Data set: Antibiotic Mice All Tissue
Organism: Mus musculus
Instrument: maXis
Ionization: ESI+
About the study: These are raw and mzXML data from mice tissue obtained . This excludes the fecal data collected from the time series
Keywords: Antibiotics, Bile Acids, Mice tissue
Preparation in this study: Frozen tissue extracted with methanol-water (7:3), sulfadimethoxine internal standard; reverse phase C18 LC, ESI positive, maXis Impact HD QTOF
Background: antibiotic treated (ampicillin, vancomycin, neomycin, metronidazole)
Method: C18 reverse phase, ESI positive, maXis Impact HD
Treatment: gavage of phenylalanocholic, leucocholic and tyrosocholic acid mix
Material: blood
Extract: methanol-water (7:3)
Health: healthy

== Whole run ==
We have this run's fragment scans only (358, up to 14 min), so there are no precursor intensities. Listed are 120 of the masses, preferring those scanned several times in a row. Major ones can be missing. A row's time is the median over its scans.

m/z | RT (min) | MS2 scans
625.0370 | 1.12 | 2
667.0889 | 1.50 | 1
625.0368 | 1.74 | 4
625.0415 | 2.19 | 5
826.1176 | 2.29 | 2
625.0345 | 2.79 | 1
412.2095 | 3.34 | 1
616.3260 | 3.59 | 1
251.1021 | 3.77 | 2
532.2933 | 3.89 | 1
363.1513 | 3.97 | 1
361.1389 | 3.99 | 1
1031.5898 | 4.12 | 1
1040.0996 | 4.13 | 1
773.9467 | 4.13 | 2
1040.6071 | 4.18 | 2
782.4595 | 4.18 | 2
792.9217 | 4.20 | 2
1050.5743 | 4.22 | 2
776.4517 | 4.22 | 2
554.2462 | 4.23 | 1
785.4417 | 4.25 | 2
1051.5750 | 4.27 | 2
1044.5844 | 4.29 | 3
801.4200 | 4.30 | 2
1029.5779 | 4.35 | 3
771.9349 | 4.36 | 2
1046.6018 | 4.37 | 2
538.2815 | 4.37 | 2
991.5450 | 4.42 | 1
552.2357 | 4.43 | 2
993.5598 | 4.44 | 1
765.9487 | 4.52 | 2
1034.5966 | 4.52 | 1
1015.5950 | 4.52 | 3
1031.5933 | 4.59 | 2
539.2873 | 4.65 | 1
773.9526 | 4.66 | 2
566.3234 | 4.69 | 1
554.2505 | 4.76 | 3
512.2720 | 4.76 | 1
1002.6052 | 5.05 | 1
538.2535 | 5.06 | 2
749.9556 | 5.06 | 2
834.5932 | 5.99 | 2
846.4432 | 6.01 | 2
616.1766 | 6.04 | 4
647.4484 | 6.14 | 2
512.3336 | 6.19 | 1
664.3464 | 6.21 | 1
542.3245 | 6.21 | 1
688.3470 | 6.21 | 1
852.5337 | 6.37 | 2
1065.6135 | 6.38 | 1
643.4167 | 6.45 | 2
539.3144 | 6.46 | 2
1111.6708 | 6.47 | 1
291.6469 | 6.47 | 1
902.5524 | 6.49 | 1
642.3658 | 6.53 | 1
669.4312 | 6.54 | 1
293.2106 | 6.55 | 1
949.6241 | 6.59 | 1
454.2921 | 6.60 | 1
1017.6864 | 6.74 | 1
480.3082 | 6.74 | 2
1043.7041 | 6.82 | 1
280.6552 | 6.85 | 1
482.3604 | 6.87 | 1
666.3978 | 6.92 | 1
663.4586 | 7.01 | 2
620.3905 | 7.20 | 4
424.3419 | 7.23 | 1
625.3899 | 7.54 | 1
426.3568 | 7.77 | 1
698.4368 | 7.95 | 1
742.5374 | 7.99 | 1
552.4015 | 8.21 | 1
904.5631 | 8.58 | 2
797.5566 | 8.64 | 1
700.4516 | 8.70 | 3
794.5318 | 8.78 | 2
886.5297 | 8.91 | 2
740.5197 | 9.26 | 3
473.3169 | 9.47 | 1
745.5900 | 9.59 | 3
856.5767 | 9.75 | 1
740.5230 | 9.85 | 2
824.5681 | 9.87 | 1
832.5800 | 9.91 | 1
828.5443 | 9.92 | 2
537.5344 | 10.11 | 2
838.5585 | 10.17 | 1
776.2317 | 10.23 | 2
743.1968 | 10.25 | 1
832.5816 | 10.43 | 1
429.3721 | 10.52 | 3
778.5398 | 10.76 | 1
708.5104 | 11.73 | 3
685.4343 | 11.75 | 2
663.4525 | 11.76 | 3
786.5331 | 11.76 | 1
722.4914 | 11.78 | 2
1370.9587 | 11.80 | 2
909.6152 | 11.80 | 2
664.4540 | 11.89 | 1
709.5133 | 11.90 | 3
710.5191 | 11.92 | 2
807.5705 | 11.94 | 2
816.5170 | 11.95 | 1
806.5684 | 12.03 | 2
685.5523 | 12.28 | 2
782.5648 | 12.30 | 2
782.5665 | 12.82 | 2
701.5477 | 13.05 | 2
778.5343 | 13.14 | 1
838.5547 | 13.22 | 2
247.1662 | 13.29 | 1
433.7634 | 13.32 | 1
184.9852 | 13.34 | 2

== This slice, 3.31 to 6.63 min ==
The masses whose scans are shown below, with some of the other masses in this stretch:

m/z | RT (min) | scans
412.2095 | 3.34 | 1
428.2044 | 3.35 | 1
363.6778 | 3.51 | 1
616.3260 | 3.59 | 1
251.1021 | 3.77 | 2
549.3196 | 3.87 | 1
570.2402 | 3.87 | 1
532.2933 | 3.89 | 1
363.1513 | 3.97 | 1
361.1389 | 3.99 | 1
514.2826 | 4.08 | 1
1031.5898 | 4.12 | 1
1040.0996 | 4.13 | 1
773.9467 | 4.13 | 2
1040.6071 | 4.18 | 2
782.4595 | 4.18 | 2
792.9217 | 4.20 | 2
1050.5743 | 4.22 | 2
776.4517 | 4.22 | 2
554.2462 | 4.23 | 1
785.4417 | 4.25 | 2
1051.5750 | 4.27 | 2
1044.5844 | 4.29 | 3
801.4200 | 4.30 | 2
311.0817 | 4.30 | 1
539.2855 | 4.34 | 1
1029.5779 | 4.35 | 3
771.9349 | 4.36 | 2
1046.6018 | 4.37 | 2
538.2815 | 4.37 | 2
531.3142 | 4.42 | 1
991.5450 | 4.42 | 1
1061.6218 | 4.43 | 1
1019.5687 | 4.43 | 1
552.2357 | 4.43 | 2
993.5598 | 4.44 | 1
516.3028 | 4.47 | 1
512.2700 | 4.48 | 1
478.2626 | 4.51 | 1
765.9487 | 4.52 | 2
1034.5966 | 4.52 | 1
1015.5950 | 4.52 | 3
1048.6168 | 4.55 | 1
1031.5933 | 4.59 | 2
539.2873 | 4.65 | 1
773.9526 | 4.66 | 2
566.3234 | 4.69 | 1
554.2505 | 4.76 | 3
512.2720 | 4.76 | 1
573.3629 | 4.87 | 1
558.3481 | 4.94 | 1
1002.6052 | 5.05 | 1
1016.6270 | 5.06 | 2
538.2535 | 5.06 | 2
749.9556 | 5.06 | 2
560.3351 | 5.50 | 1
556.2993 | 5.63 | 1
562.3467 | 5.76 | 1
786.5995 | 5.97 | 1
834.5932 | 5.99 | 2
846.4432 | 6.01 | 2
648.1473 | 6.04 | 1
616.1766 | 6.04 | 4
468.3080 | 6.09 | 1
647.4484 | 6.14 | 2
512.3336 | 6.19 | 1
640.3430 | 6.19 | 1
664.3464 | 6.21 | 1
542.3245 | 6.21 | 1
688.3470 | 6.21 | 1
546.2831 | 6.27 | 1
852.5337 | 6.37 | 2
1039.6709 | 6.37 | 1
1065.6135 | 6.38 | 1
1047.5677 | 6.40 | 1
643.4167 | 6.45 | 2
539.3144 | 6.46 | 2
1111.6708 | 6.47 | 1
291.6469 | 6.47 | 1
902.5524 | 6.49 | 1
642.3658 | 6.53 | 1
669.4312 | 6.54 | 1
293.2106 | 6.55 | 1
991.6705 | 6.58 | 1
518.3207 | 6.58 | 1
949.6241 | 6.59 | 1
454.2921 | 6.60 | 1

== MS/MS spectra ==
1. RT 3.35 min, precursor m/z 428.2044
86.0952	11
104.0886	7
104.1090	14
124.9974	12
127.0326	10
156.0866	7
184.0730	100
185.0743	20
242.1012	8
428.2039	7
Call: Small ions: 86.0952 C5H12N+.

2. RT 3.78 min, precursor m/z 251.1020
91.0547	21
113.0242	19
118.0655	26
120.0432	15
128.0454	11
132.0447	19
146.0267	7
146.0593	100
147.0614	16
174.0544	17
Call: Best ion formula, uncertain: C12H15N2O4+.
Peak assignments:
174.0544 = C10H8NO2+ (C2H7NO2 lost)
146.0593 = C9H8NO+
132.0447 = C8H6NO+
120.0432 = C7H6NO+
118.0655 = C8H8N+
113.0242 = C5H5O3+
91.0547 = C7H7+

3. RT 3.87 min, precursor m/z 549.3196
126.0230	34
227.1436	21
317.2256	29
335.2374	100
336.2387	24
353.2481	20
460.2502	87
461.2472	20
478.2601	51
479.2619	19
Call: Best ion formula, uncertain: C26H49N2O8S+. This ion alone may not settle the call.
Peak assignments:
478.2601 = C26H40NO5S+
461.2472 = C25H37N2O4S+
460.2502 = C26H38NO4S+
317.2256 = C16H33N2O2S+
227.1436 = C16H19O+
126.0230 = C2H8NO3S+

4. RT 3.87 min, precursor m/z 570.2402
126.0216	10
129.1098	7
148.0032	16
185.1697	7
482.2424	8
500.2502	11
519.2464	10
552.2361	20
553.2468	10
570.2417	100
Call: No annotation.

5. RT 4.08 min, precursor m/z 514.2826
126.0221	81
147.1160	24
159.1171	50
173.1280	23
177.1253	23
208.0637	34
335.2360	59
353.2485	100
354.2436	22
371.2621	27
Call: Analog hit: taurohyocholic acid | CC(CCC(=O)NCCS(=O)(=O)O)C1CCC2C3C(O)C(O)C4CC(O)CCC4(C)C3CCC12C | [M+H-H2O]+ | delta +15.9949 | +O. Ion formula C26H44NO7S+. The formula is firmer than the structure.
Peak assignments:
335.2360 = C24H31O+
208.0637 = C7H14NO4S+
159.1171 = C12H15+
147.1160 = C11H15+
126.0221 = C2H8NO3S+

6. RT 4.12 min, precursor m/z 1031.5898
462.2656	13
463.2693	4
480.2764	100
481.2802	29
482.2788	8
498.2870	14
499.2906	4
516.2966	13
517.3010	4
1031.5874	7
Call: Composition C52H91N2O14S2+; not identified further.

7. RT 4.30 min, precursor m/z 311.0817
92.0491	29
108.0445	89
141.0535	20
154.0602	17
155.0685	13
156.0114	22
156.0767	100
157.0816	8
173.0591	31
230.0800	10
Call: Tentative: Sulfadimethoxine (C12H14N4O4S, [M+H]+), COc1cc(NS(=O)(=O)c2ccc(N)cc2)nc(OC)n1, or a close isomer. The isomer Sulfadoxine (COc1ncnc(NS(=O)(=O)c2ccc(N)cc2)c1OC) fits about as well.
Peak assignments:
156.0767 = C6H10N3O2+
156.0114 = C6H6NO2S+
154.0602 = C6H8N3O2+
141.0535 = C7H9O3+
108.0445 = C6H6NO+
92.0491 = C6H6N+

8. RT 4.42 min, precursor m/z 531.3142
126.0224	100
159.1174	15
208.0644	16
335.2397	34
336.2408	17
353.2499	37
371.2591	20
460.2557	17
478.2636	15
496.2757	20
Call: Best ion formula, uncertain: C26H47N2O7S+.
Peak assignments:
496.2757 = C26H42NO6S+ (H2O + NH3 lost)
478.2636 = C26H40NO5S+ (2 H2O + NH3 lost)
208.0644 = C7H14NO4S+
159.1174 = C12H15+
126.0224 = C2H8NO3S+
Candidates for C26H43NO7S [M+NH4]+, with the chance of each:
CC(CCC(=O)NCCS(=O)(=O)O)C1CCC2C3C(=O)C(O)C4CC(O)CCC4(C)C3CCC12C (in silico): 14%
none of these: 86%

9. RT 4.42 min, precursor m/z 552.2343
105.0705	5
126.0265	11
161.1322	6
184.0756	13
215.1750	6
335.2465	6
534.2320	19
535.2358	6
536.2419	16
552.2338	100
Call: Small ions: 161.1322 C12H17+, 105.0705 C8H9+.

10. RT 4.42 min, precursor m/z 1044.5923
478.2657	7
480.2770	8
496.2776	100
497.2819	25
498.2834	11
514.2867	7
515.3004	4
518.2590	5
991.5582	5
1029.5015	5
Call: Ion C52H90N3O14S2+, likely [2M+NH4]+ of C26H43NO7S; structure open. This ion alone may not settle the call.
Peak assignments:
991.5582 = C49H87N2O14S2+ (C3H3N lost)

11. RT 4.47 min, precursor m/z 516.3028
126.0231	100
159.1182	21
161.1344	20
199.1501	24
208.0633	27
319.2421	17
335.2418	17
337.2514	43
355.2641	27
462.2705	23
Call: Level 3: C26H45NO7S | [M+H]+ | taurohyocholic acid or isomer | CC(CCC(=O)NCCS(=O)(=O)O)C1CCC2C3C(O)C(O)C4CC(O)CCC4(C)C3CCC12C.
Peak assignments:
462.2705 = C26H40NO4S+ (3 H2O lost)
337.2514 = C24H33O+
319.2421 = C24H31+
208.0633 = C7H14NO4S+
199.1501 = C12H23S+
161.1344 = C9H21S+
159.1182 = C12H15+
126.0231 = C2H8NO3S+

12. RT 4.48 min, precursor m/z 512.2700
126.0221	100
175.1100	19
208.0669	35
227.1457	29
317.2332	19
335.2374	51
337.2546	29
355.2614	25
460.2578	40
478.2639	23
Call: Best ion formula, uncertain: C26H42NO7S+.
Peak assignments:
355.2614 = C24H35O2+
317.2332 = C17H33O5+
227.1457 = C13H23OS+
175.1100 = C12H15O+
126.0221 = C2H8NO3S+

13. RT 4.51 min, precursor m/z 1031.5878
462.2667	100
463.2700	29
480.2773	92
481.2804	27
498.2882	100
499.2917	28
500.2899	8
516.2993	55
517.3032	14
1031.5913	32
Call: Composition C52H91N2O14S2+; not identified further. Likely class: Steroids and steroid derivatives.

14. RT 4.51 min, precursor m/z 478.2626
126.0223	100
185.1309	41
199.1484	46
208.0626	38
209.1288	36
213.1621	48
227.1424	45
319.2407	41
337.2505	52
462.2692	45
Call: Best ion formula, uncertain: C26H40NO5S+.
Peak assignments:
337.2505 = C24H33O+
319.2407 = C24H31+
227.1424 = C16H19O+
213.1621 = C16H21+
208.0626 = C7H14NO4S+
199.1484 = C15H19+
185.1309 = C14H17+
126.0223 = C2H8NO3S+

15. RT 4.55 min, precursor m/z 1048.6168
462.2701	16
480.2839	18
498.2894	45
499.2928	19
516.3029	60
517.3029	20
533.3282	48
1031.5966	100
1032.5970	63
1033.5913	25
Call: Appears at about the same time as scan 11, and together they fit one molecule, C26H45NO7S, as [M+H]+ there and [2M+NH4]+ here. The ion is then C52H94N3O14S2+.
Peak assignments:
1031.5966 = C52H91N2O14S2+ (NH3 lost)

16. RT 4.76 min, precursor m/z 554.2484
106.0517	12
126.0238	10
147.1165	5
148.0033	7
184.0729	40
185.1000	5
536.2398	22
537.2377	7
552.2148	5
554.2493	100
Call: Mass differences fit H2O to 536.2398. Tentative formulas, best first: C33H36N3O3S+ 0.10.

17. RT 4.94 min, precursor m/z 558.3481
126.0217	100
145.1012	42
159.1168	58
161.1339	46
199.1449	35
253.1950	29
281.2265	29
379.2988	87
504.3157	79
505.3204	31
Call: Ion C29H52NO7S+, likely [M+H]+ of C29H51NO7S; structure open. Likely class: Steroids and steroid derivatives.
Peak assignments:
504.3157 = C29H46NO4S+ (3 H2O lost)
379.2988 = C27H39O+
281.2265 = C21H29+
253.1950 = C19H25+
159.1168 = C12H15+
145.1012 = C11H13+
126.0217 = C2H8NO3S+

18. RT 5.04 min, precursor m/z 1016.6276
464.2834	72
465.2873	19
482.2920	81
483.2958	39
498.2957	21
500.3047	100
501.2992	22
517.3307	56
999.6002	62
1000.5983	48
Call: Composition C52H94N3O12S2+; not identified further. This ion alone may not settle the call.
Peak assignments:
1000.5983 = C51H90N3O12S2+ (CH4 lost)
999.6002 = C52H91N2O12S2+ (NH3 lost)

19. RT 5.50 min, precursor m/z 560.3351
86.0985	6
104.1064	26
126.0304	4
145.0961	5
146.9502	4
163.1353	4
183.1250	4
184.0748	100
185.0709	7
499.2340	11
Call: Ion C28H51NO8P+, likely [M+H]+ of C28H50NO8P; structure open.
Peak assignments:
126.0304 = C2H9NO3P+
104.1064 = C5H14NO+

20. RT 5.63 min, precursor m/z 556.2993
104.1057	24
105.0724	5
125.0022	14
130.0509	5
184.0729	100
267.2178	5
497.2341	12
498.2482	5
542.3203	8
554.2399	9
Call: Composition C28H47NO8P+; not identified further.
Peak assignments:
497.2341 = C25H38O8P+ (C3H9N lost)
130.0509 = C5H8NO3+
104.1057 = C5H14NO+

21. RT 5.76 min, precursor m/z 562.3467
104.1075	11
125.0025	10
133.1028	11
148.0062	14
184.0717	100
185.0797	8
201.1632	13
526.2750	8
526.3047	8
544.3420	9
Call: Best ion formula, uncertain: C28H53NO8P+.
Peak assignments:
544.3420 = C28H51NO7P+ (H2O lost)
201.1632 = C15H21+
185.0797 = C9H13O4+
104.1075 = C5H14NO+

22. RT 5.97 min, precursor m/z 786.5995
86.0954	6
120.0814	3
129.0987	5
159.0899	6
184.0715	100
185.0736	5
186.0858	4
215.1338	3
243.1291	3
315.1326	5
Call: phosphatidylcholine; PC 36:2; C44H84NO8P; [M+H]+.
Peak assignments:
315.1326 = C15H24O5P+
86.0954 = C5H12N+

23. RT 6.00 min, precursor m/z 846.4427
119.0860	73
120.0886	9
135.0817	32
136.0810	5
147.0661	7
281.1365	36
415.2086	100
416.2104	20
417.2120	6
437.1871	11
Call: Best ion formula, uncertain: C48H64NO12+. This ion alone may not settle the call.
Peak assignments:
437.1871 = C33H25O+
281.1365 = C15H21O5+
147.0661 = C6H11O4+
135.0817 = C9H11O+
119.0860 = C9H11+

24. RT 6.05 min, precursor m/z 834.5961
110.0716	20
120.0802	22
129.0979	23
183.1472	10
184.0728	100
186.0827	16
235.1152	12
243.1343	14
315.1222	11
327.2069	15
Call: Level 3: PC 40:6 | C48H84NO8P | [M+H]+.
Peak assignments:
327.2069 = C18H32O3P+
243.1343 = C9H24O5P+
120.0802 = C8H10N+

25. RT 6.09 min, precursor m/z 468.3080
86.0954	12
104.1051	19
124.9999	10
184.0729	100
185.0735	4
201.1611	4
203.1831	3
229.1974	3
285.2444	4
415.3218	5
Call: Composition C22H47NO7P+; not identified further.
Peak assignments:
124.9999 = C2H6O4P+
86.0954 = C5H12N+

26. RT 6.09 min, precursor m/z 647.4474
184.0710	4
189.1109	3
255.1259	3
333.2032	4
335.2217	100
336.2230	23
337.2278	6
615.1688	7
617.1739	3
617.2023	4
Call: Best ion formula, uncertain: C36H64NaO8+.

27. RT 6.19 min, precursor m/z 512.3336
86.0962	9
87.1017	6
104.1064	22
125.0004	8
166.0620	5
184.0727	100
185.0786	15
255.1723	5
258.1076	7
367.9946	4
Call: Tentatively the lipid LPC 16:0;O (C24H50NO8P, [M+H]+). This scan alone may not settle the call.
Peak assignments:
258.1076 = C8H21NO6P+
166.0620 = C5H13NO3P+
125.0004 = C2H6O4P+
104.1064 = C5H14NO+
86.0962 = C5H12N+

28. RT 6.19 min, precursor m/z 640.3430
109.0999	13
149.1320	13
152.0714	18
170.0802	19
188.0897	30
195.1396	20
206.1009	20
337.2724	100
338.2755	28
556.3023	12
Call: Best ion formula, uncertain: C29H55NO12P+. This scan alone may not settle the call.
Peak assignments:
556.3023 = C28H47NO8P+
337.2724 = C21H37O3+
206.1009 = C8H16NO5+
195.1396 = C12H19O2+
170.0802 = C8H12NO3+
152.0714 = C8H10NO2+
149.1320 = C11H17+
109.0999 = C8H13+
Candidates for C29H54NO12P [M+H]+, with the chance of each:
CCCCCC=CCC=CCCCCCCCC(=O)OCC(O)COP(=O)(O)OCCNCC1(O)OCC(O)C(O)C1O: 11%
Hexosyl LPE 18:2, CCCCCC=CCC=CCCCCCCCC(=O)OC(CO)COP(=O)(O)OCCNC1OC(CO)C(O)C(O)C1O: 11%
CCCCCC=CCC=CCCCCCCCC(=O)OC(CO)COP(=O)(O)OCCNCC1(O)OCC(O)C(O)C1O: 3%
none of these: 75%

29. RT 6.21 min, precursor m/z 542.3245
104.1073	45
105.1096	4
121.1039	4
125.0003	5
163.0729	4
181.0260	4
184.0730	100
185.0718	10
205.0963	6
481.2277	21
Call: Level 3: LPC 20:5 | C28H48NO7P | [M+H]+.
Peak assignments:
181.0260 = C5H10O5P+
125.0003 = C2H6O4P+
104.1073 = C5H14NO+

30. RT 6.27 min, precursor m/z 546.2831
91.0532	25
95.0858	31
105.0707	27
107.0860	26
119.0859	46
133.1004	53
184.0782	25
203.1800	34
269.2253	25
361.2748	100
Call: Composition C26H45NO9P+; not identified further. Likely class: Glycerophospholipids.
Peak assignments:
361.2748 = C23H37O3+
269.2253 = C20H29+
203.1800 = C15H23+
133.1004 = C10H13+
119.0859 = C9H11+
107.0860 = C8H11+
105.0707 = C8H9+
95.0858 = C7H11+
91.0532 = C7H7+

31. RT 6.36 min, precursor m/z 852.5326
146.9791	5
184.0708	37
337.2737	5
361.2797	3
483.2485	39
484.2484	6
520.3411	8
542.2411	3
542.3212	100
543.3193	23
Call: Best ion formula, uncertain: C44H80NNaO11P+.

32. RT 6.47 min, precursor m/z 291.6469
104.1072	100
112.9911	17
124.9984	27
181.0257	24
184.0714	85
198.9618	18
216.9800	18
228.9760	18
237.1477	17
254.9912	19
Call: Not annotated.

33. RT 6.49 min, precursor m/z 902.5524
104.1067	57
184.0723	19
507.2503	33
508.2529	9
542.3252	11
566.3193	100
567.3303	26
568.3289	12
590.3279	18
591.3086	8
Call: Best ion formula, uncertain: C48H82NNaO11P+.
Peak assignments:
104.1067 = C5H14NO+

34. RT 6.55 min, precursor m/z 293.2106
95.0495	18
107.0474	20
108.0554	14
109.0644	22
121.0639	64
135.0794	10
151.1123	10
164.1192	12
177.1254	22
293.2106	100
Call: Composition C18H29O3+; not identified further.
Peak assignments:
293.2106 = precursor
151.1123 = C10H15O+
135.0794 = C9H11O+
121.0639 = C8H9O+
109.0644 = C7H9O+
95.0495 = C6H7O+
Candidates for C18H28O3 [M+H]+, with the chance of each:
FA 18:4+1O, CCC=CCC1C(=O)C=CC1CCCCCCCC(=O)O: 14%
none of these: 86%

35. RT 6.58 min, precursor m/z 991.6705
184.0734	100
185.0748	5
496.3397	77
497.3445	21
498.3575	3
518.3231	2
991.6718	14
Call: Composition C48H101N2O14P2+; not identified further.

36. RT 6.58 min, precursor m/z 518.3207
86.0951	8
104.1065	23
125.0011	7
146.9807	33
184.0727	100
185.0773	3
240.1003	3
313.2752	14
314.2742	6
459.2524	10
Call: Composition C24H50NNaO7P+; not identified further.
Peak assignments:
313.2752 = C19H37O3+
146.9807 = C2H5NaO4P+
104.1065 = C5H14NO+
86.0951 = C5H12N+

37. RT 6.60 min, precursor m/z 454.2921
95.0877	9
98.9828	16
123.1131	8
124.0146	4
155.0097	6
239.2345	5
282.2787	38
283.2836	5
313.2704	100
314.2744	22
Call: [M+H]+ of LPE 16:0, C21H44NO7P (rule-based lipid annotation). Branching and the place of the chain on the backbone are not determined.
Peak assignments:
282.2787 = C18H36NO+
155.0097 = C3H8O5P+
124.0146 = C2H7NO3P+
98.9828 = H4O4P+

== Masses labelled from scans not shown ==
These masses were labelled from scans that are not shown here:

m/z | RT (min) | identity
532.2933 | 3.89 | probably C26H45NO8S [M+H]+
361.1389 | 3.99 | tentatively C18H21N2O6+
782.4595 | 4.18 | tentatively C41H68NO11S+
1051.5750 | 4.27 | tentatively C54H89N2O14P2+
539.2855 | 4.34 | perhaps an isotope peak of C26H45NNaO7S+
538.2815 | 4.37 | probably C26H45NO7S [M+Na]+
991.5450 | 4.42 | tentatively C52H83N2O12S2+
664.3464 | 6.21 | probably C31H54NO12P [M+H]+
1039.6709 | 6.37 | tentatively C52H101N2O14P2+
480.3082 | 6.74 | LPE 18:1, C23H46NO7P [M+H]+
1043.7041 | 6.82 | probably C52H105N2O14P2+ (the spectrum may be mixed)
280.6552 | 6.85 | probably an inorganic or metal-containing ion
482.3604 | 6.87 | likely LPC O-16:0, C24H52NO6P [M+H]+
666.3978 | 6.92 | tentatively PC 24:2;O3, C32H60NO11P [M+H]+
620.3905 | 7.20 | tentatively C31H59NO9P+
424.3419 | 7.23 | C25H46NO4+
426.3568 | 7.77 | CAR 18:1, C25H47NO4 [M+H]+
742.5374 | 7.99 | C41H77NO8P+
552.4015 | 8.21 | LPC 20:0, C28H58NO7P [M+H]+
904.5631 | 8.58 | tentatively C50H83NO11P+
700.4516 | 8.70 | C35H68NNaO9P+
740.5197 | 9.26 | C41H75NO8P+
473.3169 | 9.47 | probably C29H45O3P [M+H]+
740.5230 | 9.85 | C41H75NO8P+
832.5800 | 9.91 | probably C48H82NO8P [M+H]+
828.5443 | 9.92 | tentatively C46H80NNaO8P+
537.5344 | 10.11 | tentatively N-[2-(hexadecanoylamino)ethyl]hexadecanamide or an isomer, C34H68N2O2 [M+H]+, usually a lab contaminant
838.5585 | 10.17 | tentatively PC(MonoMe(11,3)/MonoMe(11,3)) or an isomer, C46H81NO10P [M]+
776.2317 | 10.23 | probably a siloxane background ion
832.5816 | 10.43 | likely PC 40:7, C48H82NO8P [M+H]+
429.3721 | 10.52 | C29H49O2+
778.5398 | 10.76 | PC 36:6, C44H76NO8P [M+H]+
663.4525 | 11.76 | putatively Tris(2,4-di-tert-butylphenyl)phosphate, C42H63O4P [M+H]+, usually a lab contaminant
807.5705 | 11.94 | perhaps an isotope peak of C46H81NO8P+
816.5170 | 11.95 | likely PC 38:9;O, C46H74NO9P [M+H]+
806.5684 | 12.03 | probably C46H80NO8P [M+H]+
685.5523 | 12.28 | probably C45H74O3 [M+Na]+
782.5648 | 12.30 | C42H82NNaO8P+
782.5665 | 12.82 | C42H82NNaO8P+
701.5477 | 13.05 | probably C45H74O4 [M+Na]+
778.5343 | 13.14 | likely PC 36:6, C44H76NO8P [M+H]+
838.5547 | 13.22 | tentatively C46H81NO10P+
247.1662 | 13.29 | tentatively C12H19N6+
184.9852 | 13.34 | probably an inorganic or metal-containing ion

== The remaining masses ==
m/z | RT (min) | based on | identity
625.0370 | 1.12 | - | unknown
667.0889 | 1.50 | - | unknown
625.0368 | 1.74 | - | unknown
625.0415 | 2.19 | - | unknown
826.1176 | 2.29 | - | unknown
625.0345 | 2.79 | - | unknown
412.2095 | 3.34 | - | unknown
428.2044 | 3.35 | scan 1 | unknown
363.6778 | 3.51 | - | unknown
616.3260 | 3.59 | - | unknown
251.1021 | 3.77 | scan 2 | tentatively C12H15N2O4+
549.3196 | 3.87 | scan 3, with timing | probably [M+NH4]+ of the molecule that gives 532.2933 (C26H45NO8S)
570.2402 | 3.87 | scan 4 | unknown
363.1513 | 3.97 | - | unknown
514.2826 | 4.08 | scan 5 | C26H44NO7S+
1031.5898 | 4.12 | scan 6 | C52H91N2O14S2+
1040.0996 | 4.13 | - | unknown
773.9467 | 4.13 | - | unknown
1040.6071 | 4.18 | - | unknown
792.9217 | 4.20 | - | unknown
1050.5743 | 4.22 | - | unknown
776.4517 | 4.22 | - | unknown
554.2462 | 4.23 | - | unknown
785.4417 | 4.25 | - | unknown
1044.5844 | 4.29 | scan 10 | probably C26H43NO7S [2M+NH4]+
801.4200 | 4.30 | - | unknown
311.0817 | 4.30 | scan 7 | tentatively Sulfadimethoxine or an isomer, C12H14N4O4S [M+H]+, often an added standard
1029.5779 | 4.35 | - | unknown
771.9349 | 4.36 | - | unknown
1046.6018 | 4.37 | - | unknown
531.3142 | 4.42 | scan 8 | tentatively C26H47N2O7S+
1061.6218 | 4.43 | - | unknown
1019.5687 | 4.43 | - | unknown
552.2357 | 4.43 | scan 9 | unknown
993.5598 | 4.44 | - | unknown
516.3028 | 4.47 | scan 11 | tentatively taurohyocholic acid or an isomer, C26H45NO7S [M+H]+
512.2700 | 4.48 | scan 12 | tentatively C26H42NO7S+
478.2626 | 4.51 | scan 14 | tentatively C26H40NO5S+
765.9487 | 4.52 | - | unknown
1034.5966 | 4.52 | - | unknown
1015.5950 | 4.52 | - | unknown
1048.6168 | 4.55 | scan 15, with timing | probably [2M+NH4]+ of the molecule that gives 516.3028 (tentatively taurohyocholic acid or an isomer)
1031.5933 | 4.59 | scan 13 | C52H91N2O14S2+
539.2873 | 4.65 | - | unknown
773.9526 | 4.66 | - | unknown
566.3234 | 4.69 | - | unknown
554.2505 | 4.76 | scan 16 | unknown
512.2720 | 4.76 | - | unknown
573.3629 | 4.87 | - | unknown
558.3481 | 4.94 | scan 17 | probably C29H51NO7S [M+H]+
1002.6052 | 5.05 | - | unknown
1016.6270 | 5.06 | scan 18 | probably C52H94N3O12S2+
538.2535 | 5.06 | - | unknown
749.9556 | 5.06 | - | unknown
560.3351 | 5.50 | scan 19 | probably C28H50NO8P [M+H]+
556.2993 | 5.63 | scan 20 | C28H47NO8P+
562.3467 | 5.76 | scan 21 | tentatively C28H53NO8P+
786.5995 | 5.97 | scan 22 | PC 36:2, C44H84NO8P [M+H]+
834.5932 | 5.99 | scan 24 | PC 40:6, C48H84NO8P [M+H]+
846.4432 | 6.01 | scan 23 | tentatively C48H64NO12+
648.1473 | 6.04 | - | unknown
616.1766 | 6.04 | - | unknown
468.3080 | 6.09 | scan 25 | C22H47NO7P+
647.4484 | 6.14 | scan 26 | tentatively C36H64NaO8+
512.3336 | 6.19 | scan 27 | tentatively LPC 16:0;O, C24H50NO8P [M+H]+
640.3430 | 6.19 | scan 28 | tentatively C29H55NO12P+
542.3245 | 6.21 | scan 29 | LPC 20:5, C28H48NO7P [M+H]+
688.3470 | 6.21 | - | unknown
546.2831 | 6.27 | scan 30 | C26H45NO9P+
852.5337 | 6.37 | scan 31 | tentatively C44H80NNaO11P+
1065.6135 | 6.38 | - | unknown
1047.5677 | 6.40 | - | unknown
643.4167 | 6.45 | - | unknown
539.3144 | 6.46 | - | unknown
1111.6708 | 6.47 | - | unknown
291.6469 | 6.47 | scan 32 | unknown
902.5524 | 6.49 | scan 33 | tentatively C48H82NNaO11P+
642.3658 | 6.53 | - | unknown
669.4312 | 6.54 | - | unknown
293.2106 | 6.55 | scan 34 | C18H29O3+
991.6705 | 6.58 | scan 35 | C48H101N2O14P2+
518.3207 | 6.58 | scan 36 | C24H50NNaO7P+
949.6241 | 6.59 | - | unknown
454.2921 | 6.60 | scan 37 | LPE 16:0, C21H44NO7P [M+H]+
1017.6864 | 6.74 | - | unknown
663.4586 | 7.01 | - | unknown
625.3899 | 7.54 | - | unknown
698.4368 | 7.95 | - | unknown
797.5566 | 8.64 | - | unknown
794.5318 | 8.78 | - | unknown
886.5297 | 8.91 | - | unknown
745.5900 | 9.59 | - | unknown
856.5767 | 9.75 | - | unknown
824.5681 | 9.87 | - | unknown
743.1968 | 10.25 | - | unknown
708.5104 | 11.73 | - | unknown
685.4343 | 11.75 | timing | probably [M+Na]+ of the molecule that gives 663.4525 (putatively Tris(2,4-di-tert-butylphenyl)phosphate), usually a lab contaminant
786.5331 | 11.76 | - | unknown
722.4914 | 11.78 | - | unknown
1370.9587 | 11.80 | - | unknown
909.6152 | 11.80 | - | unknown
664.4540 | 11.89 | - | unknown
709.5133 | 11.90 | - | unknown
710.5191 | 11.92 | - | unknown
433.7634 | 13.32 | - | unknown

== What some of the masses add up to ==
- At 3.89 min, 2 masses probably come from one molecule, C26H45NO8S: 532.2933 [M+H]+ and 549.3196 [M+NH4]+.
- At 4.47 min, 2 masses probably come from one molecule, tentatively taurohyocholic acid or an isomer (C26H45NO7S): 516.3028 [M+H]+ and 1048.6168 [2M+NH4]+.
- At 11.76 min, 2 masses probably come from one molecule, putatively Tris(2,4-di-tert-butylphenyl)phosphate (C42H63O4P), usually a lab contaminant: 663.4525 [M+H]+ and 685.4343 [M+Na]+.